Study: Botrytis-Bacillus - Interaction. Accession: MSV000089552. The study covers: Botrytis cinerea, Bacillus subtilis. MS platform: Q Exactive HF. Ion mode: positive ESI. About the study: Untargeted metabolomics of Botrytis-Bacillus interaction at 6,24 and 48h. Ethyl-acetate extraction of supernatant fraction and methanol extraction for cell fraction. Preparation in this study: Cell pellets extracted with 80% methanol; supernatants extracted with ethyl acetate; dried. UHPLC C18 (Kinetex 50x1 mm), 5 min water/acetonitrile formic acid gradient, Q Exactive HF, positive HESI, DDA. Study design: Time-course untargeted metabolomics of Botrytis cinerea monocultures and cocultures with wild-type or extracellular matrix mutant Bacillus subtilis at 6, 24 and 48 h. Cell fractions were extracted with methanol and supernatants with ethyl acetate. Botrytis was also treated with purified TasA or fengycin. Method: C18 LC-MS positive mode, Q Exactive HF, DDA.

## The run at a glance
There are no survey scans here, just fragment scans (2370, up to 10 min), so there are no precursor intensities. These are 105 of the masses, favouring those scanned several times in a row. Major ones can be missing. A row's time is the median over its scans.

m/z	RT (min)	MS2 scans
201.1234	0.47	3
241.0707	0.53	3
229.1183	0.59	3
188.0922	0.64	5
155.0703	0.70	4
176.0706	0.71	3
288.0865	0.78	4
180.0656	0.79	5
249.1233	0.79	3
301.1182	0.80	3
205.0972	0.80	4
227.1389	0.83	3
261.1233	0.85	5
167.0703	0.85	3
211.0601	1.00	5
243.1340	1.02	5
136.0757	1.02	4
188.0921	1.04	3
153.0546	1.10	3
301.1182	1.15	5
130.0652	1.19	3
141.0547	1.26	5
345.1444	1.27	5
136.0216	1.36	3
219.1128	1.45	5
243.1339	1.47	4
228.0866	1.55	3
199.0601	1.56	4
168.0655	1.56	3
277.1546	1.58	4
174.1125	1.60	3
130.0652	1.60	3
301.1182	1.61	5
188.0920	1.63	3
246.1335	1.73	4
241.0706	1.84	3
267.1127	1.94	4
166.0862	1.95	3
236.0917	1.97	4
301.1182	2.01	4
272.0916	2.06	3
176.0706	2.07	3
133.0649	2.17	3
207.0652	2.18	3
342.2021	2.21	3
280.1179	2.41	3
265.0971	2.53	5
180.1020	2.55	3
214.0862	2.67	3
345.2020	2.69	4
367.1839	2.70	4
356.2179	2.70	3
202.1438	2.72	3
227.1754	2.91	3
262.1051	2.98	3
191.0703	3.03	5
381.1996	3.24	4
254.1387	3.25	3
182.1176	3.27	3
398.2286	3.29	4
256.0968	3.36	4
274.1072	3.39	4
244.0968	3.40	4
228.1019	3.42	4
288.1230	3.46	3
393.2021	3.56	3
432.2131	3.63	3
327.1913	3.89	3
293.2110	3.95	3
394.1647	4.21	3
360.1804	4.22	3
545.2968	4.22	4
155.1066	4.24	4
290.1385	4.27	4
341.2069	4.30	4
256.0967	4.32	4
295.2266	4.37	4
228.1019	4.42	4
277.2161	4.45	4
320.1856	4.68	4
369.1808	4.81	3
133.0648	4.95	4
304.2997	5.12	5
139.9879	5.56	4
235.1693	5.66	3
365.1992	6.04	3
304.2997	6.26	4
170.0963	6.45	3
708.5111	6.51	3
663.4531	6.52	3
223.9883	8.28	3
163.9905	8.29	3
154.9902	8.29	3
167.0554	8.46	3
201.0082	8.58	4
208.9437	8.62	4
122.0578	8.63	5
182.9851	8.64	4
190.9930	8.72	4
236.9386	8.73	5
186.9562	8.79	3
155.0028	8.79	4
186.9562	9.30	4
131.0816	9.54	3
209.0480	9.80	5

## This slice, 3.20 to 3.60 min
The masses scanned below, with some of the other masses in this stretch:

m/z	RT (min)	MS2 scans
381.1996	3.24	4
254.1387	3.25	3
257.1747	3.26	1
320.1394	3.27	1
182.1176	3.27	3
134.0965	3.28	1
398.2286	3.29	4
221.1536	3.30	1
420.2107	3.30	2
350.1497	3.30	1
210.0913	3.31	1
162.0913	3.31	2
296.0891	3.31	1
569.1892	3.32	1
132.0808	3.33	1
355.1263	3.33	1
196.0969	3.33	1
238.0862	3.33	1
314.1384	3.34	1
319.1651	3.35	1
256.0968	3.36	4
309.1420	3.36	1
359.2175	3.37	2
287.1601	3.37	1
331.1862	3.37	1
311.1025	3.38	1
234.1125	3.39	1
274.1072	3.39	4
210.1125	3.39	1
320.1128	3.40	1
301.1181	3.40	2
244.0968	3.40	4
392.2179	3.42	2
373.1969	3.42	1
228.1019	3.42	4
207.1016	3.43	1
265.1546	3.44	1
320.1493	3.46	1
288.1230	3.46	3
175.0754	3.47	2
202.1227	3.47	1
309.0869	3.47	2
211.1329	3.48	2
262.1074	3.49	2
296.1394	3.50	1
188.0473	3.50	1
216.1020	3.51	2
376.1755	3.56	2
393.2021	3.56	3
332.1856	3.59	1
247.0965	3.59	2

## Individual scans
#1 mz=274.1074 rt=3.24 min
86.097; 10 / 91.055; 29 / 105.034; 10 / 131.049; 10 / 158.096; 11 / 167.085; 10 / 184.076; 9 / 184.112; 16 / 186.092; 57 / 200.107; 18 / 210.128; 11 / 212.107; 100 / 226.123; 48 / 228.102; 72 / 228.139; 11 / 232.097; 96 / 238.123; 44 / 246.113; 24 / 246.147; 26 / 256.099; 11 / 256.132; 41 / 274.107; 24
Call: Composition C15H16NO4+; not identified further. (p = 0.99).
Assigned peaks:
274.107 = C15H16NO4+ precursor
246.113 = C14H16NO3+ (loss of CO)
232.097 = C13H14NO3+ (loss of C2H2O)
228.102 = C14H14NO2+ (loss of CH2O2)
212.107 = C14H14NO+ (loss of CH2O3)
200.107 = C13H14NO+ (loss of C2H2O3)
186.092 = C12H12NO+ (loss of C3H4O3)
184.112 = C13H14N+ (loss of C2H2O4)
184.076 = C12H10NO+ (loss of C3H6O3)
167.085 = C13H11+
131.049 = C9H7O+
105.034 = C7H5O+
91.055 = C7H7+

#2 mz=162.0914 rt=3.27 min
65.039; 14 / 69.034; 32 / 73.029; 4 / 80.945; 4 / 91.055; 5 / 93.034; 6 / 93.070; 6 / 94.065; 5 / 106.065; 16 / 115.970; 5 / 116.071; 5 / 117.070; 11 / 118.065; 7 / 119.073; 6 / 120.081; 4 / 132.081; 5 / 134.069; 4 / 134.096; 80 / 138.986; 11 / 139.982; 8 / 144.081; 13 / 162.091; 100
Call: Composition C10H12NO+; not identified further. (p = 0.97).
Assigned peaks:
162.091 = C10H12NO+ precursor
144.081 = C10H10N+ (loss of H2O)
134.096 = C9H12N+ (loss of CO)
132.081 = C9H10N+ (loss of CH2O)
120.081 = C8H10N+ (loss of C2H2O)
118.065 = C8H8N+ (loss of C2H4O)
117.070 = C9H9+ (loss of CH3NO)
106.065 = C7H8N+ (loss of C3H4O)
94.065 = C6H8N+ (loss of C4H4O)
93.070 = C7H9+ (loss of C3H3NO)
93.034 = C6H5O+ (loss of C4H7N)
91.055 = C7H7+ (loss of C3H5NO)
69.034 = C4H5O+ (loss of C6H7N)
65.039 = C5H5+ (loss of C5H7NO)

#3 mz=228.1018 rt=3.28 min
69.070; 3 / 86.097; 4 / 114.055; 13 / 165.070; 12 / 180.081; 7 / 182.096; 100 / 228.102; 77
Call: Composition C14H14NO2+; not identified further. (p = 1.00).
Assigned peaks:
228.102 = C14H14NO2+ precursor
182.096 = C13H12N+ (loss of CH2O2)
180.081 = C13H10N+ (loss of CH4O2)
165.070 = C13H9+ (loss of CH5NO2)
114.055 = C5H8NO2+

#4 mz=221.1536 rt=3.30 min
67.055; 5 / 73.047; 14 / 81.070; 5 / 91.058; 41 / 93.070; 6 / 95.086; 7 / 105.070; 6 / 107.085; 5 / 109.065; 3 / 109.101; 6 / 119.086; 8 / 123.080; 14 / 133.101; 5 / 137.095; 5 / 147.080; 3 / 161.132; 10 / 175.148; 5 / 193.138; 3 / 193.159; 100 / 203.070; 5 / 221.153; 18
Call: Composition C14H21O2+; not identified further. (p = 1.00).
Assigned peaks:
221.153 = C14H21O2+ precursor
193.159 = C13H21O+ (loss of CO)
175.148 = C13H19+ (loss of CH2O2)
161.132 = C12H17+ (loss of C2H4O2)
137.095 = C9H13O+ (loss of C5H8O)
133.101 = C10H13+ (loss of C4H8O2)
123.080 = C8H11O+ (loss of C6H10O)
119.086 = C9H11+
109.101 = C8H13+
107.085 = C8H11+
105.070 = C8H9+
95.086 = C7H11+
93.070 = C7H9+
81.070 = C6H9+
67.055 = C5H7+

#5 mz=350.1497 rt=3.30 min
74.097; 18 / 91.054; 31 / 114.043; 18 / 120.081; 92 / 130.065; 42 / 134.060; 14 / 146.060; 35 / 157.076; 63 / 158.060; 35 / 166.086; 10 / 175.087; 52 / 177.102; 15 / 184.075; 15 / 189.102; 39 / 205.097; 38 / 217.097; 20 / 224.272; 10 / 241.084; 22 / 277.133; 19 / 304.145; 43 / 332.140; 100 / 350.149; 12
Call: C20H20N3O3+; most likely C20H19N3O3 as [M+H]+. No structure assigned. (p = 0.96).
Assigned peaks:
350.149 = C20H20N3O3+ precursor
332.140 = C20H18N3O2+ (loss of H2O)
304.145 = C19H18N3O+ (loss of CH2O2)
205.097 = C11H13N2O2+
177.102 = C10H13N2O+
175.087 = C10H11N2O+
166.086 = C9H12NO2+
158.060 = C10H8NO+
157.076 = C10H9N2+
146.060 = C9H8NO+
134.060 = C8H8NO+
130.065 = C9H8N+
120.081 = C8H10N+
91.054 = C7H7+
74.097 = C4H12N+
Candidates for C20H19N3O3 [M+H]+, with the chance of each:
O=C1NC(Cc2ccccc2)C(=O)N2C1CC1(O)c3ccccc3NC21 0.50
O=C1NC(Cc2cn(O)c3ccccc23)C(=O)NC1Cc1ccccc1 0.06
something else 0.44

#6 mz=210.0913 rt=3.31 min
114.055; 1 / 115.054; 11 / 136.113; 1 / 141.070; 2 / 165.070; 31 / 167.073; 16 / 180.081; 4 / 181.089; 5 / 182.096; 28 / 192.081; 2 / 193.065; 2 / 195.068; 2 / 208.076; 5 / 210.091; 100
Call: Composition C14H12NO+; not identified further. (p = 1.00).
Assigned peaks:
210.091 = C14H12NO+ precursor
193.065 = C14H9O+ (loss of NH3)
192.081 = C14H10N+ (loss of H2O)
182.096 = C13H12N+ (loss of CO)
181.089 = C13H11N+•
180.081 = C13H10N+ (loss of CH2O)
167.073 = C12H9N+•
165.070 = C13H9+ (loss of CH3NO)
141.070 = C11H9+ (loss of C3H3NO)
115.054 = C9H7+ (loss of C5H5NO)

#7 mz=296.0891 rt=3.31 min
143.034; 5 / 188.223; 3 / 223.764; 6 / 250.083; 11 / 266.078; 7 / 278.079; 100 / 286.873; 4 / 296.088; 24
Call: Composition C15H15NNaO4+; not identified further. This ion alone may not settle the call. (p = 0.97).
Assigned peaks:
296.088 = C15H15NNaO4+ precursor
278.079 = C15H13NNaO3+ (loss of H2O)
143.034 = C6H7O4+

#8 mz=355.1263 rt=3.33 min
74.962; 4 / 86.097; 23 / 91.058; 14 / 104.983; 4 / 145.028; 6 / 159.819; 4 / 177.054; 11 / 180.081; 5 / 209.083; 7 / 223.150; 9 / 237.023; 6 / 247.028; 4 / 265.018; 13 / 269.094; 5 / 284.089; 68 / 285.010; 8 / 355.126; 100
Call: Composition C17H20N2NaO5+; not identified further. This ion alone may not settle the call. (p = 0.94).
Assigned peaks:
355.126 = C17H20N2NaO5+ precursor
284.089 = C14H15NNaO4+ (loss of C3H5NO)
180.081 = C13H10N+
177.054 = C10H9O3+
145.028 = C9H5O2+
86.097 = C5H12N+

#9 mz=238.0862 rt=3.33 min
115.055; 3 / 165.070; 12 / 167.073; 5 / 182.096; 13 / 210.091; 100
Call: Composition C15H12NO2+; not identified further. (p = 1.00).
Assigned peaks:
210.091 = C14H12NO+ (loss of CO)
182.096 = C13H12N+ (loss of C2O2)
165.070 = C13H9+ (loss of C2H3NO2)

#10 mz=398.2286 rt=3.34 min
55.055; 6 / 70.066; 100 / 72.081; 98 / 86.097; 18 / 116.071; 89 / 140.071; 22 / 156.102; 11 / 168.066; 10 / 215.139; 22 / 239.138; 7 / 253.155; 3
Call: C19H32N3O6+; most likely C19H31N3O6 as [M+H]+. No structure assigned. (p = 0.97). Likely class: Carboxylic acids and derivatives.
Assigned peaks:
215.139 = C10H19N2O3+
168.066 = C8H10NO3+
156.102 = C8H14NO2+
140.071 = C7H10NO2+
116.071 = C5H10NO2+
86.097 = C5H12N+
72.081 = C4H10N+
70.066 = C4H8N+
55.055 = C4H7+

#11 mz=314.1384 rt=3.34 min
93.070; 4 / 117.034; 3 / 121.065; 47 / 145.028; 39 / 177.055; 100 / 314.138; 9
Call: Level 2: feruloyltyramine | C18H19NO4 | [M+H]+ | COc1cc(C=CC(=O)NCCc2ccc(O)cc2)ccc1O.
Assigned peaks:
314.138 = C18H20NO4+ precursor
177.055 = C10H9O3+ feruloyl acylium
145.028 = C9H5O2+
121.065 = C8H9O+
117.034 = C8H5O+
93.070 = C7H9+

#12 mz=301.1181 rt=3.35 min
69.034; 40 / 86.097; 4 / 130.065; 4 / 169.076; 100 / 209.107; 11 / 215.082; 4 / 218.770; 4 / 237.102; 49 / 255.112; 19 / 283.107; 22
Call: C16H17N2O4+; most likely C16H16N2O4 as [M+H]+. No structure assigned. (p = 0.92).
Assigned peaks:
283.107 = C16H15N2O3+ (loss of H2O)
237.102 = C15H13N2O+ (loss of CH2O2 + H2O)
215.082 = C12H11N2O2+ (loss of C4H6O2)
209.107 = C14H13N2+ (loss of C2H4O4)
169.076 = C11H9N2+
69.034 = C4H5O+

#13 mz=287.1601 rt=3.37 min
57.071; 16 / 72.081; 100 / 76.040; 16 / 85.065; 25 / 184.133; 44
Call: C13H23N2O5+; most likely C13H22N2O5 as [M+H]+. No structure assigned. (p = 0.99).
Assigned peaks:
184.133 = C10H18NO2+
85.065 = C5H9O+
76.040 = C2H6NO2+
72.081 = C4H10N+
57.071 = C4H9+

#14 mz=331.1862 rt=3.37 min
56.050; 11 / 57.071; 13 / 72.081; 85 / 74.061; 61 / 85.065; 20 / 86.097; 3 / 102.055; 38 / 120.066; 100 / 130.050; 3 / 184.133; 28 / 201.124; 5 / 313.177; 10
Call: C15H27N2O6+; most likely C15H26N2O6 as [M+H]+. No structure assigned. (p = 0.99). Likely class: Carboxylic acids and derivatives.
Assigned peaks:
313.177 = C15H25N2O5+ (loss of H2O)
201.124 = C9H17N2O3+
184.133 = C10H18NO2+
120.066 = C4H10NO3+
102.055 = C4H8NO2+
85.065 = C5H9O+
74.061 = C3H8NO+
72.081 = C4H10N+
57.071 = C4H9+
56.050 = C3H6N+

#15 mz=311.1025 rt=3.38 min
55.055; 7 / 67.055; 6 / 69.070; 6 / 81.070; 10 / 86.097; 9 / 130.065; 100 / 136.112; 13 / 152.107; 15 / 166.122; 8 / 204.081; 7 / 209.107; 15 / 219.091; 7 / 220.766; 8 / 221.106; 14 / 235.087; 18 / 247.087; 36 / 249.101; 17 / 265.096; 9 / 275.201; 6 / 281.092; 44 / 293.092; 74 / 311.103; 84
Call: C17H15N2O4+; most likely C17H14N2O4 as [M+H]+. No structure assigned. (p = 0.73).
Assigned peaks:
311.103 = C17H15N2O4+ precursor
293.092 = C17H13N2O3+ (loss of H2O)
281.092 = C16H13N2O3+ (loss of CH2O)
247.087 = C16H11N2O+ (loss of CH2O2 + H2O)
235.087 = C15H11N2O+ (loss of C2H4O3)
209.107 = C14H13N2+
204.081 = C15H10N+
130.065 = C9H8N+
81.070 = C6H9+
69.070 = C5H9+
67.055 = C5H7+
55.055 = C4H7+

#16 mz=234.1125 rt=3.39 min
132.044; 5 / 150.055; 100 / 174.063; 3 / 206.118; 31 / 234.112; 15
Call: Composition C13H16NO3+; not identified further. (p = 0.99).
Assigned peaks:
234.112 = C13H16NO3+ precursor
206.118 = C12H16NO2+ (loss of CO)
150.055 = C8H8NO2+ (loss of C5H8O)
132.044 = C8H6NO+

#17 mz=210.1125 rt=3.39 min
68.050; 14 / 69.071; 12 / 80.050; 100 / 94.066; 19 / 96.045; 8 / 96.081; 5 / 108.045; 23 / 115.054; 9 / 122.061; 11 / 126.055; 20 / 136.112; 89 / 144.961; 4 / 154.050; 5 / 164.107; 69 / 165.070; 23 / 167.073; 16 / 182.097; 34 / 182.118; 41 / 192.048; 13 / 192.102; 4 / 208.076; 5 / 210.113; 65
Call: C11H16NO3+; most likely C11H15NO3 as [M+H]+. No structure assigned. (p = 0.96). Likely class: Carboxylic acids and derivatives.
Assigned peaks:
210.113 = C11H16NO3+ precursor
192.102 = C11H14NO2+ (loss of H2O)
182.118 = C10H16NO2+ (loss of CO)
164.107 = C10H14NO+ (loss of CH2O2)
154.050 = C7H8NO3+ (loss of C4H8)
136.112 = C9H14N+ (loss of C2H2O3)
126.055 = C6H8NO2+ (loss of C5H8O)
122.061 = C7H8NO+ (loss of C4H8O2)
115.054 = C9H7+
108.045 = C6H6NO+
96.081 = C6H10N+
96.045 = C5H6NO+
94.066 = C6H8N+
80.050 = C5H6N+
69.071 = C5H9+
68.050 = C4H6N+
Candidates for C11H15NO3 [M+H]+, with the chance of each:
2-(2-formylpyrrol-1-yl)-4-methylpentanoic acid, CC(C)CC(C(=O)O)n1cccc1C=O 0.24
2-(2-formylpyrrol-1-yl)-3-methylpentanoic acid, CCC(C)C(C(=O)O)n1cccc1C=O 0.15
6-(5-formyl-1H-pyrrol-2-yl)hexanoic acid, O=Cc1ccc(CCCCCC(=O)O)[nH]1 0.05
something else 0.56

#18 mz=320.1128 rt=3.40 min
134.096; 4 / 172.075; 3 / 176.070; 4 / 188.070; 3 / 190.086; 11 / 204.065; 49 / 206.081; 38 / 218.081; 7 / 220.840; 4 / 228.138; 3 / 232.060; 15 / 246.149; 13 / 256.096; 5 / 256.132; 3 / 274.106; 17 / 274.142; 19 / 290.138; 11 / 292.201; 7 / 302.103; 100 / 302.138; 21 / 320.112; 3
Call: C16H18NO6+; most likely C16H17NO6 as [M+H]+. No structure assigned. (p = 0.95).
Assigned peaks:
320.112 = C16H18NO6+ precursor
302.103 = C16H16NO5+ (loss of H2O)
232.060 = C12H10NO4+ (loss of C4H8O2)
218.081 = C12H12NO3+
206.081 = C11H12NO3+
204.065 = C11H10NO3+
190.086 = C11H12NO2+

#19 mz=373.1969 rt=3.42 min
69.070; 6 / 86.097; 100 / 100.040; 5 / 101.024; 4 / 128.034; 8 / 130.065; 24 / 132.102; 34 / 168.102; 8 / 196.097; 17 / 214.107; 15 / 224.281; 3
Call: C17H29N2O7+; most likely C17H28N2O7 as [M+H]+. No structure assigned. (p = 0.98). Likely class: Carboxylic acids and derivatives.
Assigned peaks:
214.107 = C10H16NO4+
196.097 = C10H14NO3+
168.102 = C9H14NO2+
132.102 = C6H14NO2+
130.065 = C9H8N+
128.034 = C5H6NO3+
101.024 = C4H5O3+
100.040 = C4H6NO2+
86.097 = C5H12N+
69.070 = C5H9+
Candidates for C17H28N2O7 [M+H]+, with the chance of each:
CCC(C)C(NC(=O)C(NC(=O)C(=O)CCC(=O)O)C(C)CC)C(=O)O (in silico) 0.10
something else 0.90

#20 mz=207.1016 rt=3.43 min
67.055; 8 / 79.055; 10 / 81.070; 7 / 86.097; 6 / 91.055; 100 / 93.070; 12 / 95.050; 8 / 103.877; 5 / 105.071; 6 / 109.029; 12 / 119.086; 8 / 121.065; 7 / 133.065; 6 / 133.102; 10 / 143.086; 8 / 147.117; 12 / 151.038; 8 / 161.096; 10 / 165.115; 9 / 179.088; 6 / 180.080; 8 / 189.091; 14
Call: Composition C12H15O3+; not identified further. (p = 1.00).
Assigned peaks:
189.091 = C12H13O2+ (loss of H2O)
161.096 = C11H13O+ (loss of CH2O2)
151.038 = C8H7O3+ (loss of C4H8)
143.086 = C11H11+ (loss of CH2O2 + H2O)
133.102 = C10H13+ (loss of C2H2O3)
133.065 = C9H9O+ (loss of C3H6O2)
121.065 = C8H9O+ (loss of C4H6O2)
119.086 = C9H11+ (loss of C3H4O3)
109.029 = C6H5O2+ (loss of C6H10O)
105.071 = C8H9+
95.050 = C6H7O+
93.070 = C7H9+
91.055 = C7H7+
81.070 = C6H9+
79.055 = C6H7+
67.055 = C5H7+

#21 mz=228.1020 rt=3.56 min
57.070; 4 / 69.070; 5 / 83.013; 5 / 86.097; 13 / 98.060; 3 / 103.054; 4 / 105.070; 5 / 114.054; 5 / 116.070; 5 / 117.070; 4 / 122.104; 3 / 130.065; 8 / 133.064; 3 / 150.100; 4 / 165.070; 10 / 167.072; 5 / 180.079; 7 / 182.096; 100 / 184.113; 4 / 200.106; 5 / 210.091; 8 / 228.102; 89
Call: Composition C14H14NO2+; not identified further. (p = 1.00).
Assigned peaks:
228.102 = C14H14NO2+ precursor
182.096 = C13H12N+ (loss of CH2O2)
165.070 = C13H9+ (loss of CH5NO2)
130.065 = C9H8N+ (loss of C5H6O2)
114.054 = C5H8NO2+
105.070 = C8H9+
83.013 = C4H3O2+
69.070 = C5H9+

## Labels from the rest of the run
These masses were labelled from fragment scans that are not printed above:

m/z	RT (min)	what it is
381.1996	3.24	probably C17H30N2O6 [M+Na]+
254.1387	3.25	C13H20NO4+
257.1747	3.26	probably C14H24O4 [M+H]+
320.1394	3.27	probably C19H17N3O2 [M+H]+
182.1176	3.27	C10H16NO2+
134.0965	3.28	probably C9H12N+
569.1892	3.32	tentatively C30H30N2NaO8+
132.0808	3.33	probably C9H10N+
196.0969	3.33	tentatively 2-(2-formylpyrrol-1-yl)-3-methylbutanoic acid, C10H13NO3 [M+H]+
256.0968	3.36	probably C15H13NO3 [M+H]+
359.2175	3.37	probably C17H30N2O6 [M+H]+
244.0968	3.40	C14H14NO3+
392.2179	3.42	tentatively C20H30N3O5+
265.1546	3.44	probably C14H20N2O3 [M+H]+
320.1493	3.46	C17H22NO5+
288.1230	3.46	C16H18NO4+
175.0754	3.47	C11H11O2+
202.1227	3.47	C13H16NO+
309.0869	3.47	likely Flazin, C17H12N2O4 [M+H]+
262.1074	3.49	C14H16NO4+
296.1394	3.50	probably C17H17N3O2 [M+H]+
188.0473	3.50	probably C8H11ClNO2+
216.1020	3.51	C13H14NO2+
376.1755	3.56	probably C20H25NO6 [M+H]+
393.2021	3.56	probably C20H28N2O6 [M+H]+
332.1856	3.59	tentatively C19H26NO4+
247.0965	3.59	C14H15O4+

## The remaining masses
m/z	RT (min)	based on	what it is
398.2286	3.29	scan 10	probably C19H31N3O6 [M+H]+
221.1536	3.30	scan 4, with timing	probably [M+H-2H2O]+ of the molecule that gives 257.1747 (C14H24O4)
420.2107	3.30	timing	probably [M+Na]+ of the molecule that gives 398.2286 (C19H31N3O6)
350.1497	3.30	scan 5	probably C20H19N3O3 [M+H]+
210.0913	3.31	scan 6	C14H12NO+
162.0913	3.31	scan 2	C10H12NO+
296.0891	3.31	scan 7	probably C15H15NNaO4+
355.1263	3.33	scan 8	probably C17H20N2NaO5+
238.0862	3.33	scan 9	C15H12NO2+
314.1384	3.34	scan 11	putatively feruloyltyramine, C18H19NO4 [M+H]+
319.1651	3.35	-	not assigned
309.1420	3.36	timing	probably [M+Na]+ of the molecule that gives 287.1601 (C13H22N2O5)
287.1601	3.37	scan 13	probably C13H22N2O5 [M+H]+
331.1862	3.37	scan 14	probably C15H26N2O6 [M+H]+
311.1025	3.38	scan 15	probably C17H14N2O4 [M+H]+
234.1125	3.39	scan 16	C13H16NO3+
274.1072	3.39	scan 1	C15H16NO4+
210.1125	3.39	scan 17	probably C11H15NO3 [M+H]+
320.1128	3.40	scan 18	probably C16H17NO6 [M+H]+
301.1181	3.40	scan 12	probably C16H16N2O4 [M+H]+
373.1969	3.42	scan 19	probably C17H28N2O7 [M+H]+
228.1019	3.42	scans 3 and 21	C14H14NO2+
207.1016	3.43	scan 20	C12H15O3+
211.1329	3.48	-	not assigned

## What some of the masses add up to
- At 3.26 min, 2 masses probably come from one molecule, C14H24O4: 257.1747 [M+H]+ and 221.1536 [M+H-2H2O]+.
- At 3.29 min, 2 masses probably come from one molecule, C19H31N3O6: 398.2286 [M+H]+ and 420.2107 [M+Na]+.
- At 3.37 min, 2 masses probably come from one molecule, C13H22N2O5: 287.1601 [M+H]+ and 309.1420 [M+Na]+.